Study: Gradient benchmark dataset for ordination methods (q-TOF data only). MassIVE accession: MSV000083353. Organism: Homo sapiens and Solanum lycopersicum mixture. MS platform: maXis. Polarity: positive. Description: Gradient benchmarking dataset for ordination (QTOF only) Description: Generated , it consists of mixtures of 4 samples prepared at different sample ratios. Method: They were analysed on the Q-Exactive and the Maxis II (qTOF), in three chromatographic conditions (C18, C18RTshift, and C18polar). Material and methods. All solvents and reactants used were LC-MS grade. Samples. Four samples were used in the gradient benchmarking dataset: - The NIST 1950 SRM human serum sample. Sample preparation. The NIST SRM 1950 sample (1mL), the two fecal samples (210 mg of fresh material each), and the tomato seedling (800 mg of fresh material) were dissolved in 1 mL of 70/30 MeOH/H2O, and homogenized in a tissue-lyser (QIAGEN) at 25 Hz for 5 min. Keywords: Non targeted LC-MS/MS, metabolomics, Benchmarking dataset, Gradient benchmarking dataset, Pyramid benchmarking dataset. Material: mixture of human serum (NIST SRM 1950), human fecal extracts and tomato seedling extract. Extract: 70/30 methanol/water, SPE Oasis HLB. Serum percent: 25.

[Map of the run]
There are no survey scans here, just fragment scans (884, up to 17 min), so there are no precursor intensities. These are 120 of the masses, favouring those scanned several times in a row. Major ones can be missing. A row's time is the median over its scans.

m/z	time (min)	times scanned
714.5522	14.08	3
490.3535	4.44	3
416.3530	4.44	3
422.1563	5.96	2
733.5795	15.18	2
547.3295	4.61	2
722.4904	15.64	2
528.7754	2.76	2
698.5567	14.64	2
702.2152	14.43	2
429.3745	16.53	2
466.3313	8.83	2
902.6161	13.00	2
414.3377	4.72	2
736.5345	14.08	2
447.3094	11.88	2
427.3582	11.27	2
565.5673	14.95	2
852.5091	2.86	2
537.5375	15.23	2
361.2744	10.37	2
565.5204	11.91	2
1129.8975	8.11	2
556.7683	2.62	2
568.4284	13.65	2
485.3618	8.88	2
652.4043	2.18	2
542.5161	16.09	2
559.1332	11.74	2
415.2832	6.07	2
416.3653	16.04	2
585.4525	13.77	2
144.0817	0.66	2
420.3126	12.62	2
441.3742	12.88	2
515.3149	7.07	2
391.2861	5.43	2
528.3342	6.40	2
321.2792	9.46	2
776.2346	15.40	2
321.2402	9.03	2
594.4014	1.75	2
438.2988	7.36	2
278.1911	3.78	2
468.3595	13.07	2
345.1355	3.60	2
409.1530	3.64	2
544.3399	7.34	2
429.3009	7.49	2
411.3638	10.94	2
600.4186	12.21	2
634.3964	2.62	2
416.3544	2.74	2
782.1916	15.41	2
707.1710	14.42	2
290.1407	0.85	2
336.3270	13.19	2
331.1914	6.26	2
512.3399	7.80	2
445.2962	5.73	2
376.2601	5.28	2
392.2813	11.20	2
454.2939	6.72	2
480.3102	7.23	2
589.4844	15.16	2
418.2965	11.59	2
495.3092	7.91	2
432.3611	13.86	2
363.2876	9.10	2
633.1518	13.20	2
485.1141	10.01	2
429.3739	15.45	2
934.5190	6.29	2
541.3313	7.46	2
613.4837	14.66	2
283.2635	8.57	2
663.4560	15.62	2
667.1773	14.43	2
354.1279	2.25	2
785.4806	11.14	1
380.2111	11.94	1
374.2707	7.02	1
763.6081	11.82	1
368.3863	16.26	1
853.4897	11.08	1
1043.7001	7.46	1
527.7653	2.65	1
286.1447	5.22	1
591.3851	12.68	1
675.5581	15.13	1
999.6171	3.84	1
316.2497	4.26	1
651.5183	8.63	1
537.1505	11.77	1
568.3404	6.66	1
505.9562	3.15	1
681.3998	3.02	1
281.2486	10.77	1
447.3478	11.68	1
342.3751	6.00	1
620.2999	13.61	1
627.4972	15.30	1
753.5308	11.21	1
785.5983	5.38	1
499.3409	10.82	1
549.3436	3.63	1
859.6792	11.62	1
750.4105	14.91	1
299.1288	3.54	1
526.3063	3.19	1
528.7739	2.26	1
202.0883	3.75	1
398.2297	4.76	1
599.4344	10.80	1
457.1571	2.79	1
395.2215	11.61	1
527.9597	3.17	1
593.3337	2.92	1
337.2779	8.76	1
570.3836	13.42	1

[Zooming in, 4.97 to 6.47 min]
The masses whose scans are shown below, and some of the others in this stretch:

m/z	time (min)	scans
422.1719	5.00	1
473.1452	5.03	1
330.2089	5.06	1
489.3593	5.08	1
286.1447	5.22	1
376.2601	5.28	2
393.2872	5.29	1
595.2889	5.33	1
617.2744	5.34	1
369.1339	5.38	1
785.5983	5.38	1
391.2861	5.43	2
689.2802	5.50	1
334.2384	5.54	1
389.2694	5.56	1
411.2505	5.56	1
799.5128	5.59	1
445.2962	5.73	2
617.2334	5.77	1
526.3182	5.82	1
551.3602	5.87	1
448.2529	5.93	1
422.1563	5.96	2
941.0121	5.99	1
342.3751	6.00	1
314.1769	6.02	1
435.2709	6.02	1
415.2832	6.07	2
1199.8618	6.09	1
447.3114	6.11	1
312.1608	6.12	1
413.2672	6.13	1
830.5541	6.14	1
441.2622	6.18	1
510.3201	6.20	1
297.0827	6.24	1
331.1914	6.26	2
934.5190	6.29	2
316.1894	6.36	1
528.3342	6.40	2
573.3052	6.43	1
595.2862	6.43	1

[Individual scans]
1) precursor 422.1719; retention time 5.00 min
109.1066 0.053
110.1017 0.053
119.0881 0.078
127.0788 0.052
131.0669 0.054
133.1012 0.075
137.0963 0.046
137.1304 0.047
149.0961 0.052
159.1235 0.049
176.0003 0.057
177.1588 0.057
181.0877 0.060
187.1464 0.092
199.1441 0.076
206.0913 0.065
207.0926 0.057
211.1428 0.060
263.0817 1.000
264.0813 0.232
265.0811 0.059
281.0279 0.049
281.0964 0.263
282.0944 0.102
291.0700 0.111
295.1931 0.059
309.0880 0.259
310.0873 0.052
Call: C23H24N3O5+; most likely C23H23N3O5 as [M+H]+. No structure assigned. A better scan would help confirm this. Estimated probability 0.84.
Possible structures for C23H23N3O5 [M+H]+ (probability): CC(C)CC(NC(=O)c1cc2c([nH]c3ccccc32)c(-c2ccc(CO)o2)n1)C(=O)O (in silico) (10%); CCC(C)C(NC(=O)c1cc2c([nH]c3ccccc32)c(-c2ccc(CO)o2)n1)C(=O)O (in silico) (8%); other (82%)
Peaks: m/z 310.0873 C21H12NO2+; m/z 309.0880 C17H13N2O4+; m/z 281.0964 C21H13O+; m/z 265.0811 C12H13N2O5+; m/z 263.0817 C16H11N2O2+; m/z 207.0926 C14H11N2+; m/z 149.0961 C10H13O+; m/z 137.0963 C9H13O+; m/z 133.1012 C10H13+

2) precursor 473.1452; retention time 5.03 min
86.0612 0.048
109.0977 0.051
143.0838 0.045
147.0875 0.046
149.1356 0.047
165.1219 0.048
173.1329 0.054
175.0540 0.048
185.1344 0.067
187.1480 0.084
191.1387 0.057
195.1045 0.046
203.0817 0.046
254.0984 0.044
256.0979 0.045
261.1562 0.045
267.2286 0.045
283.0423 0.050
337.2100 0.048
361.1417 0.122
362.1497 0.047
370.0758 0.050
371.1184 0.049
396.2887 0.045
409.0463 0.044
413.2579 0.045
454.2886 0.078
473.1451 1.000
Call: Likely N-acetylamlodipine, CCOC(=O)C1=C(COCCNC(C)=O)NC(C)=C(C(=O)OC)C1c1ccccc1Cl (C22H27ClN2O6, [M+Na]+). Another ion of the same compound would help confirm this. Estimated probability 0.70.
Peaks: m/z 473.1451 C22H27ClN2NaO6+ (precursor); m/z 371.1184 C20H20ClN2O3+; m/z 256.0979 C15H14NO3+; m/z 254.0984 C19H12N+; m/z 195.1045 C14H13N+•; m/z 191.1387 C8H19N2O3+; m/z 187.1480 C14H19+; m/z 173.1329 C13H17+

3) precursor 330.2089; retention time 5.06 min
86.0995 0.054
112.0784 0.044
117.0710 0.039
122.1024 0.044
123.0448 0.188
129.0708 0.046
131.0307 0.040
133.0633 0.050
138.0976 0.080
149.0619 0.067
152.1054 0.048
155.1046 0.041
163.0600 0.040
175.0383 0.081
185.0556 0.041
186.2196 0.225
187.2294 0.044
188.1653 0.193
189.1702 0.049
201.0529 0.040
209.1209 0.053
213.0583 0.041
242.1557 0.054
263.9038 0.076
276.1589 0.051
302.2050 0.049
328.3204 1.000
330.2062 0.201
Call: Ion formula probably C20H28NO3+. A better scan would help confirm this. Much of the strong signal is not assigned to this ion.

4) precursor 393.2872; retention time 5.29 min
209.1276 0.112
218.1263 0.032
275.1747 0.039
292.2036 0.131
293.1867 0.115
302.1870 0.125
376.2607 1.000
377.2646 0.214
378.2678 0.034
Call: [M+NH4]+ of C21H33N3O3; a weak lead is CC(C)(C)C(=O)Nc1cc(NC(=O)C(C)(C)C)cc(NC(=O)C(C)(C)C)c1 or something close to it. Estimated probability 0.52.
Possible structures for C21H33N3O3 [M+NH4]+ (probability): CC(C)(C)C(=O)Nc1cc(NC(=O)C(C)(C)C)cc(NC(=O)C(C)(C)C)c1 (39%); N-[3,5-bis(2-methylbutanoylamino)phenyl]-2-methylbutanamide, CCC(C)C(=O)Nc1cc(NC(=O)C(C)CC)cc(NC(=O)C(C)CC)c1 (5%); other (56%)
Peaks: m/z 376.2607 C21H34N3O3+; m/z 302.1870 C19H26O3+•; m/z 293.1867 C16H25N2O3+; m/z 292.2036 C16H26N3O2+

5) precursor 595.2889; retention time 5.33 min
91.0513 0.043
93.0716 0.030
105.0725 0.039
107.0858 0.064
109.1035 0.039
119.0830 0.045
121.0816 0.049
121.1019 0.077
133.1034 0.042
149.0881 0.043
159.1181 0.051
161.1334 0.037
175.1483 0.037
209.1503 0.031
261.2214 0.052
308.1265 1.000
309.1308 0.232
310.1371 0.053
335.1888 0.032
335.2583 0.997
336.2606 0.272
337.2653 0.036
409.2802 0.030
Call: A weak lead: LPI 18:3, C27H47O12P, [M+H]+. Estimated probability 0.61.
Peaks: m/z 335.2583 C21H35O3+; m/z 308.1265 C16H20O6+•; m/z 261.2214 C18H29O+; m/z 159.1181 C12H15+; m/z 121.1019 C9H13+; m/z 107.0858 C8H11+

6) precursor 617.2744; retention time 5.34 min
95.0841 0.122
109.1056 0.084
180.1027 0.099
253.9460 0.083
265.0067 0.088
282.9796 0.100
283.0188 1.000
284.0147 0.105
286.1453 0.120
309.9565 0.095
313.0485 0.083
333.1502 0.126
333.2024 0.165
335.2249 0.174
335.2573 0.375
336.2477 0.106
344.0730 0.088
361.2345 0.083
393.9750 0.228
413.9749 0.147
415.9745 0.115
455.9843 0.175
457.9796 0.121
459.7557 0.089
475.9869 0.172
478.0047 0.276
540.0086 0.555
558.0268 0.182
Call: The ion is C27H47NaO12P+. A better scan would help confirm this.

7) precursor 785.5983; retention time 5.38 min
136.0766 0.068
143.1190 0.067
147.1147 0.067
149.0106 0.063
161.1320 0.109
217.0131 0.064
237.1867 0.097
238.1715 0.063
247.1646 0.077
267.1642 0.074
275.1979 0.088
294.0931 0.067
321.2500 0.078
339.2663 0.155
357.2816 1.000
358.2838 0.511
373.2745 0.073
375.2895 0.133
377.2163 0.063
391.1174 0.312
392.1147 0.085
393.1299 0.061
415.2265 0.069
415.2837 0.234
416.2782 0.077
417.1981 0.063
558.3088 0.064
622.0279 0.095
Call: Ion formula probably C48H81O8+. Estimated probability 0.56.
Peaks: m/z 415.2837 C26H39O4+; m/z 415.2265 C28H31O3+; m/z 377.2163 C18H33O8+; m/z 375.2895 C24H39O3+; m/z 373.2745 C24H37O3+; m/z 357.2816 C24H37O2+; m/z 237.1867 C15H25O2+; m/z 161.1320 C12H17+

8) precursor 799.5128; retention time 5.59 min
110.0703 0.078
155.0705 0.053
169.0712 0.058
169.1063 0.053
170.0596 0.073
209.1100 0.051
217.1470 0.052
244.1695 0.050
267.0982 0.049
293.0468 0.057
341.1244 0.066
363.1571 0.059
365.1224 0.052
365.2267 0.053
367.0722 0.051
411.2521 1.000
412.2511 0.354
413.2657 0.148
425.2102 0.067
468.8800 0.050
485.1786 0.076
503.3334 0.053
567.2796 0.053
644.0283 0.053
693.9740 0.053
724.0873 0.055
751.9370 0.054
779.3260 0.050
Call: [2M+Na]+ of C24H36O4; best candidate, uncertain: 3,12-Diketocholanic acid, CC(CCC(=O)O)C1CCC2C3CCC4CC(=O)CCC4(C)C3CC(=O)C12C. Another ion of the same compound would help confirm this. Estimated probability 0.62.
Peaks: m/z 503.3334 C28H48NaO6+; m/z 413.2657 C24H38NaO4+; m/z 363.1571 C21H24NaO4+; m/z 341.1244 C16H21O8+; m/z 267.0982 C15H16NaO3+; m/z 169.0712 C5H13O6+; m/z 155.0705 C8H11O3+

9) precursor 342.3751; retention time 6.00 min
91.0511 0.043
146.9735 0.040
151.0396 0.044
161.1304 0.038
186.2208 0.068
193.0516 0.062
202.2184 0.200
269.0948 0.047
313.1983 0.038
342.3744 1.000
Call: The ion is C22H48NO+. A better scan would help confirm this.

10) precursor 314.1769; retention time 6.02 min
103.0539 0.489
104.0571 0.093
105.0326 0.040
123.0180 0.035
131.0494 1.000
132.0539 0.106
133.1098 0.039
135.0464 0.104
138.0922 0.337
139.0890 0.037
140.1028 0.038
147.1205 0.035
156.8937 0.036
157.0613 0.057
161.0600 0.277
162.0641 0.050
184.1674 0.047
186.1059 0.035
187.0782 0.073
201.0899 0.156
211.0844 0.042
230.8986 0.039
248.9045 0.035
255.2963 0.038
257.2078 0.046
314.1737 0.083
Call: Ion formula probably C19H24NO3+. A better scan would help confirm this. Estimated probability 0.71.
Peaks: m/z 314.1737 C19H24NO3+ (precursor); m/z 161.0600 C10H9O2+; m/z 138.0922 C8H12NO+; m/z 131.0494 C9H7O+; m/z 103.0539 C8H7+

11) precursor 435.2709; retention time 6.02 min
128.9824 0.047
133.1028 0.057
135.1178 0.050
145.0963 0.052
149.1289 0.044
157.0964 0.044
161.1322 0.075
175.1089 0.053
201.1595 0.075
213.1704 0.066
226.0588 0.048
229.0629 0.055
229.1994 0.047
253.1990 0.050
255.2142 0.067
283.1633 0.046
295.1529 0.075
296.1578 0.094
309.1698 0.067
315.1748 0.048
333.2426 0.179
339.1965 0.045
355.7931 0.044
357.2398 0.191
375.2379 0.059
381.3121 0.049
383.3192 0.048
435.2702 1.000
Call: Small ions: 161.1322 C12H17+, 149.1289 C6H17N2O2+, 135.1178 C10H15+.

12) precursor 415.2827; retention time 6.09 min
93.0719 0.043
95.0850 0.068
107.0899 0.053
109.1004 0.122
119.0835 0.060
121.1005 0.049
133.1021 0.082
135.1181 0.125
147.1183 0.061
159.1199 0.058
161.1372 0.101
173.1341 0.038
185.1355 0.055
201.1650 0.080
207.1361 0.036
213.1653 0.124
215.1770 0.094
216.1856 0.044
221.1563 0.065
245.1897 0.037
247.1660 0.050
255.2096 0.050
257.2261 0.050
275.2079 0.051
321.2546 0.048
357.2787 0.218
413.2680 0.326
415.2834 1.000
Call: The ion is C24H40NaO4+.

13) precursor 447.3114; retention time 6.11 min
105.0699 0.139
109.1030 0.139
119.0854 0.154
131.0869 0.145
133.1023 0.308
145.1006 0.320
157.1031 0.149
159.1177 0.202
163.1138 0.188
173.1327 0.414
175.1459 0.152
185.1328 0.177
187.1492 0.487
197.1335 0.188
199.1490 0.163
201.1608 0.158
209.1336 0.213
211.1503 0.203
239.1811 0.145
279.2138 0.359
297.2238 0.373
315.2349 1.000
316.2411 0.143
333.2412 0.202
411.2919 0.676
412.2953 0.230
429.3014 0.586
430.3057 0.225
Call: C27H43O5+; most likely C27H42O5 as [M+H]+. No structure assigned. Estimated probability 0.91. Class: Prenol lipids.
Possible structures for C27H42O5 [M+H]+ (probability): CC1CCC2(OC1)OC1CC3C4CCC5CC(O)C(O)CC5(C)C4CC(=O)C3(C)C1C2C (25%); CC1CCC2(OC1)OC1CC3C4CCC5CC(O)CCC5(C)C4CC(=O)C3(C)C1(O)C2C (12%); CC1CCC2(OC1)OC1(O)CC3C4CCC5CC(O)CCC5(C)C4CC(=O)C3(C)C1C2C (4%); other (59%)
Peaks: m/z 429.3014 C27H41O4+; m/z 411.2919 C27H39O3+; m/z 333.2412 C21H33O3+; m/z 239.1811 C18H23+; m/z 209.1336 C16H17+; m/z 199.1490 C15H19+; m/z 197.1335 C15H17+; m/z 187.1492 C14H19+; m/z 185.1328 C14H17+; m/z 173.1327 C13H17+; m/z 159.1177 C12H15+; m/z 145.1006 C11H13+; m/z 133.1023 C10H13+; m/z 119.0854 C9H11+; m/z 105.0699 C8H9+

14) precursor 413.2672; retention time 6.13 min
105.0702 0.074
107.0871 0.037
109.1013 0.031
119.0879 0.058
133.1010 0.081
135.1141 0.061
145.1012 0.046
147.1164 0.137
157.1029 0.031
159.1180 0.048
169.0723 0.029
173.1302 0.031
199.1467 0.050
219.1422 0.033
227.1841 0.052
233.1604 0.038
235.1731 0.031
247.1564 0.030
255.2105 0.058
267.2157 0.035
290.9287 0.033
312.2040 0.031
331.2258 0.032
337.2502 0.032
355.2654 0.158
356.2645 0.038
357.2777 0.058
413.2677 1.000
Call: C24H38NaO4+; most likely C24H38O4 as [M+Na]+. No structure assigned. Estimated probability 0.79. Class: Steroids and steroid derivatives.
Possible structures for C24H38O4 [M+Na]+ (probability): 3a,7k-chenodeoxy-cholic-acid, CC(CCC(=O)O)C1CCC2C3C(=O)CC4CC(O)CCC4(C)C3CCC12C (11%); Apocholic acid, CC(CCC(=O)O)C1CCC2=C3CCC4CC(O)CCC4(C)C3CC(O)C21C (6%); 12-Ketolithocholic acid, CC(CCC(=O)O)C1CCC2C3CCC4CC(O)CCC4(C)C3CC(=O)C12C (6%); 7alpha-hydroxy-3-oxo-5beta-cholan-24-oate, CC(CCC(=O)O)C1CCC2C3C(O)CC4CC(=O)CCC4(C)C3CCC12C (5%); other (72%)
Peaks: m/z 413.2677 C24H38NaO4+ (precursor); m/z 355.2654 C24H35O2+; m/z 337.2502 C22H34NaO+; m/z 255.2105 C19H27+; m/z 159.1180 C12H15+; m/z 147.1164 C11H15+; m/z 145.1012 C11H13+; m/z 133.1010 C10H13+; m/z 109.1013 C8H13+; m/z 105.0702 C8H9+

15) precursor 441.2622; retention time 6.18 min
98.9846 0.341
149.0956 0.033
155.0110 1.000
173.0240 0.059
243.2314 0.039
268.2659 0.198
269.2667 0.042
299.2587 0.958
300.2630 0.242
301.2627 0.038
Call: Ion formula probably C20H42O8P+. A better scan would help confirm this. Estimated probability 0.78.
Possible structures for C20H41O8P [M+H]+ (probability): CCCCCCCCCCCCCC(=O)OCC(O)COP(=O)(O)OCC(C)O (14%); CCCCCCCCCCCCCCCC(=O)OC(COCO)COP(=O)(O)O (8%); [(2R)-2-hydroperoxy-3-phosphonooxypropyl] heptadecanoate, CCCCCCCCCCCCCCCCC(=O)OCC(COP(=O)(O)O)OO (8%); other (70%)
Peaks: m/z 299.2587 C18H35O3+; m/z 155.0110 C3H8O5P+; m/z 98.9846 H4O4P+

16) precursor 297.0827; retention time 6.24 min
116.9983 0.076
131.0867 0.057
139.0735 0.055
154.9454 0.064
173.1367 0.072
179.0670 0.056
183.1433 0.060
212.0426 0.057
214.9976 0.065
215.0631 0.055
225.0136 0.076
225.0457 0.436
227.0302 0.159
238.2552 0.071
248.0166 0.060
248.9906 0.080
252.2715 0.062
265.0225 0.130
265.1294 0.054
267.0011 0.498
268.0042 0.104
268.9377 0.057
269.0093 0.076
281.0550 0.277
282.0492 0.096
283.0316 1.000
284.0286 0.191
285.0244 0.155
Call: Unknown.

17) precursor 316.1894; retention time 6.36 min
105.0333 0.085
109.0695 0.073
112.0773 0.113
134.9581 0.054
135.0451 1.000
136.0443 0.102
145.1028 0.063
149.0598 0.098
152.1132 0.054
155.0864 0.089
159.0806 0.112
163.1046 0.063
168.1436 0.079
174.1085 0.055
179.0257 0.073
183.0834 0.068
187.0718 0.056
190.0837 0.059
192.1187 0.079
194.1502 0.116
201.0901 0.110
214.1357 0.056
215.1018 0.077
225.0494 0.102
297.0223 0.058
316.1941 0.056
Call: Ion formula probably C19H26NO3+. A better scan would help confirm this. Estimated probability 0.86.
Peaks: m/z 316.1941 C19H26NO3+ (precursor); m/z 159.0806 C11H11O+; m/z 155.0864 C12H11+; m/z 149.0598 C9H9O2+; m/z 135.0451 C8H7O2+; m/z 105.0333 C7H5O+

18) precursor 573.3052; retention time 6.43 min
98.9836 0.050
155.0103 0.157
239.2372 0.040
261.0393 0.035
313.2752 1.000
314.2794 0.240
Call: Probably LPI 16:0, C25H49O12P, as [M+H]+. Estimated probability 0.90.
Peaks: m/z 313.2752 C19H37O3+; m/z 239.2372 C16H31O+; m/z 155.0103 C3H8O5P+; m/z 98.9836 H4O4P+

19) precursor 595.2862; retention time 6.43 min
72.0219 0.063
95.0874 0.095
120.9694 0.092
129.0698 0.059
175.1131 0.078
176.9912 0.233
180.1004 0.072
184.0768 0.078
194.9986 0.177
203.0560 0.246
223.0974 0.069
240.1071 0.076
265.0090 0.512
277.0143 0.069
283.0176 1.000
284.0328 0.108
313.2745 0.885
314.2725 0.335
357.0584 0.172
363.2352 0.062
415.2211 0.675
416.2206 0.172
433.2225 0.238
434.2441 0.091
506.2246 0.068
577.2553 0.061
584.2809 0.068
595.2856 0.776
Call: Comes out with scan 18, and the two masses fit one molecule, C25H49O12P, as [M+H]+ there and [M+Na]+ here. That would make the ion C25H49NaO12P+.
Peaks: m/z 595.2856 C25H49NaO12P+ (precursor); m/z 415.2211 C19H37NaO6P+; m/z 313.2745 C19H37O3+; m/z 265.0090 C6H11NaO8P+; m/z 223.0974 C12H15O4+; m/z 203.0560 C8H11O6+; m/z 175.1131 C12H15O+; m/z 129.0698 C10H9+; m/z 120.9694 C2H2O4P+

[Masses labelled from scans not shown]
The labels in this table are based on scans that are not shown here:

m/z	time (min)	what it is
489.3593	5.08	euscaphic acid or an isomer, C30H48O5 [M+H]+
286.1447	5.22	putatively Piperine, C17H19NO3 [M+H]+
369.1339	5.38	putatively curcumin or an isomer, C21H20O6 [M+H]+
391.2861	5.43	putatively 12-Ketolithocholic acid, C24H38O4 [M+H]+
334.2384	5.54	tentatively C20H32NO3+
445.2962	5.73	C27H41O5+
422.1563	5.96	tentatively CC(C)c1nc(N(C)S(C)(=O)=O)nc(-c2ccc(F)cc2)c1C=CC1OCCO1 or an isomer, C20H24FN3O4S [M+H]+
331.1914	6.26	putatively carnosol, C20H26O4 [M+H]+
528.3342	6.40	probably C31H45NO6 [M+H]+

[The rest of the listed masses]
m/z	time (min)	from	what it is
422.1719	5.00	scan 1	probably C23H23N3O5 [M+H]+
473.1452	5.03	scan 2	likely N-acetylamlodipine, C22H27ClN2O6 [M+Na]+
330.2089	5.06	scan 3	tentatively C20H28NO3+ (the spectrum may be mixed)
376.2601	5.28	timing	probably [M+H]+ of the molecule that gives 393.2872 (C21H33N3O3), usually a lab contaminant
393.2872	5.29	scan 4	tentatively CC(C)(C)C(=O)Nc1cc(NC(=O)C(C)(C)C)cc(NC(=O)C(C)(C)C)c1 or an isomer, C21H33N3O3 [M+NH4]+, usually a lab contaminant
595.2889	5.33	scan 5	tentatively LPI 18:3, C27H47O12P [M+H]+
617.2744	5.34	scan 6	probably C27H47NaO12P+
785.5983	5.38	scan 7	tentatively C48H81O8+
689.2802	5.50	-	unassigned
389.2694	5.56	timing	probably [M+H]+ of the molecule that gives 799.5128 (tentatively 3,12-Diketocholanic acid)
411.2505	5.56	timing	probably [M+Na]+ of the molecule that gives 799.5128 (tentatively 3,12-Diketocholanic acid)
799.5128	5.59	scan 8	tentatively 3,12-Diketocholanic acid, C24H36O4 [2M+Na]+
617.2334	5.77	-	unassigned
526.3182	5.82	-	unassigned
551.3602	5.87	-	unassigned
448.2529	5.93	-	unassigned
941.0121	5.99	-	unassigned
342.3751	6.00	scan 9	probably C22H48NO+
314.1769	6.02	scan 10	tentatively C19H24NO3+
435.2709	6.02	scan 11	unassigned
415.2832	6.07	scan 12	probably C24H40NaO4+
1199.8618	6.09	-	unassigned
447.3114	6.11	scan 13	probably C27H42O5 [M+H]+
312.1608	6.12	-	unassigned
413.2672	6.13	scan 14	probably C24H38O4 [M+Na]+
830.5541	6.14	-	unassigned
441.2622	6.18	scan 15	tentatively C20H42O8P+
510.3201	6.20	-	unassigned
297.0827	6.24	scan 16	unassigned
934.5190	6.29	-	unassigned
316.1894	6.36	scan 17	tentatively C19H26NO3+
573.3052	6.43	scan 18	likely LPI 16:0, C25H49O12P [M+H]+
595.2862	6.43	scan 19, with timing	probably [M+Na]+ of the molecule that gives 573.3052 (likely LPI 16:0)

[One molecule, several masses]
- At 5.29 min, 2 masses probably come from one molecule, tentatively CC(C)(C)C(=O)Nc1cc(NC(=O)C(C)(C)C)cc(NC(=O)C(C)(C)C)c1 or an isomer (C21H33N3O3), usually a lab contaminant: 393.2872 [M+NH4]+ and 376.2601 [M+H]+.
- At 5.59 min, 3 masses probably come from one molecule, tentatively 3,12-Diketocholanic acid (C24H36O4): 799.5128 [2M+Na]+, 389.2694 [M+H]+ and 411.2505 [M+Na]+.
- At 6.43 min, 2 masses probably come from one molecule, likely LPI 16:0 (C25H49O12P): 573.3052 [M+H]+ and 595.2862 [M+Na]+.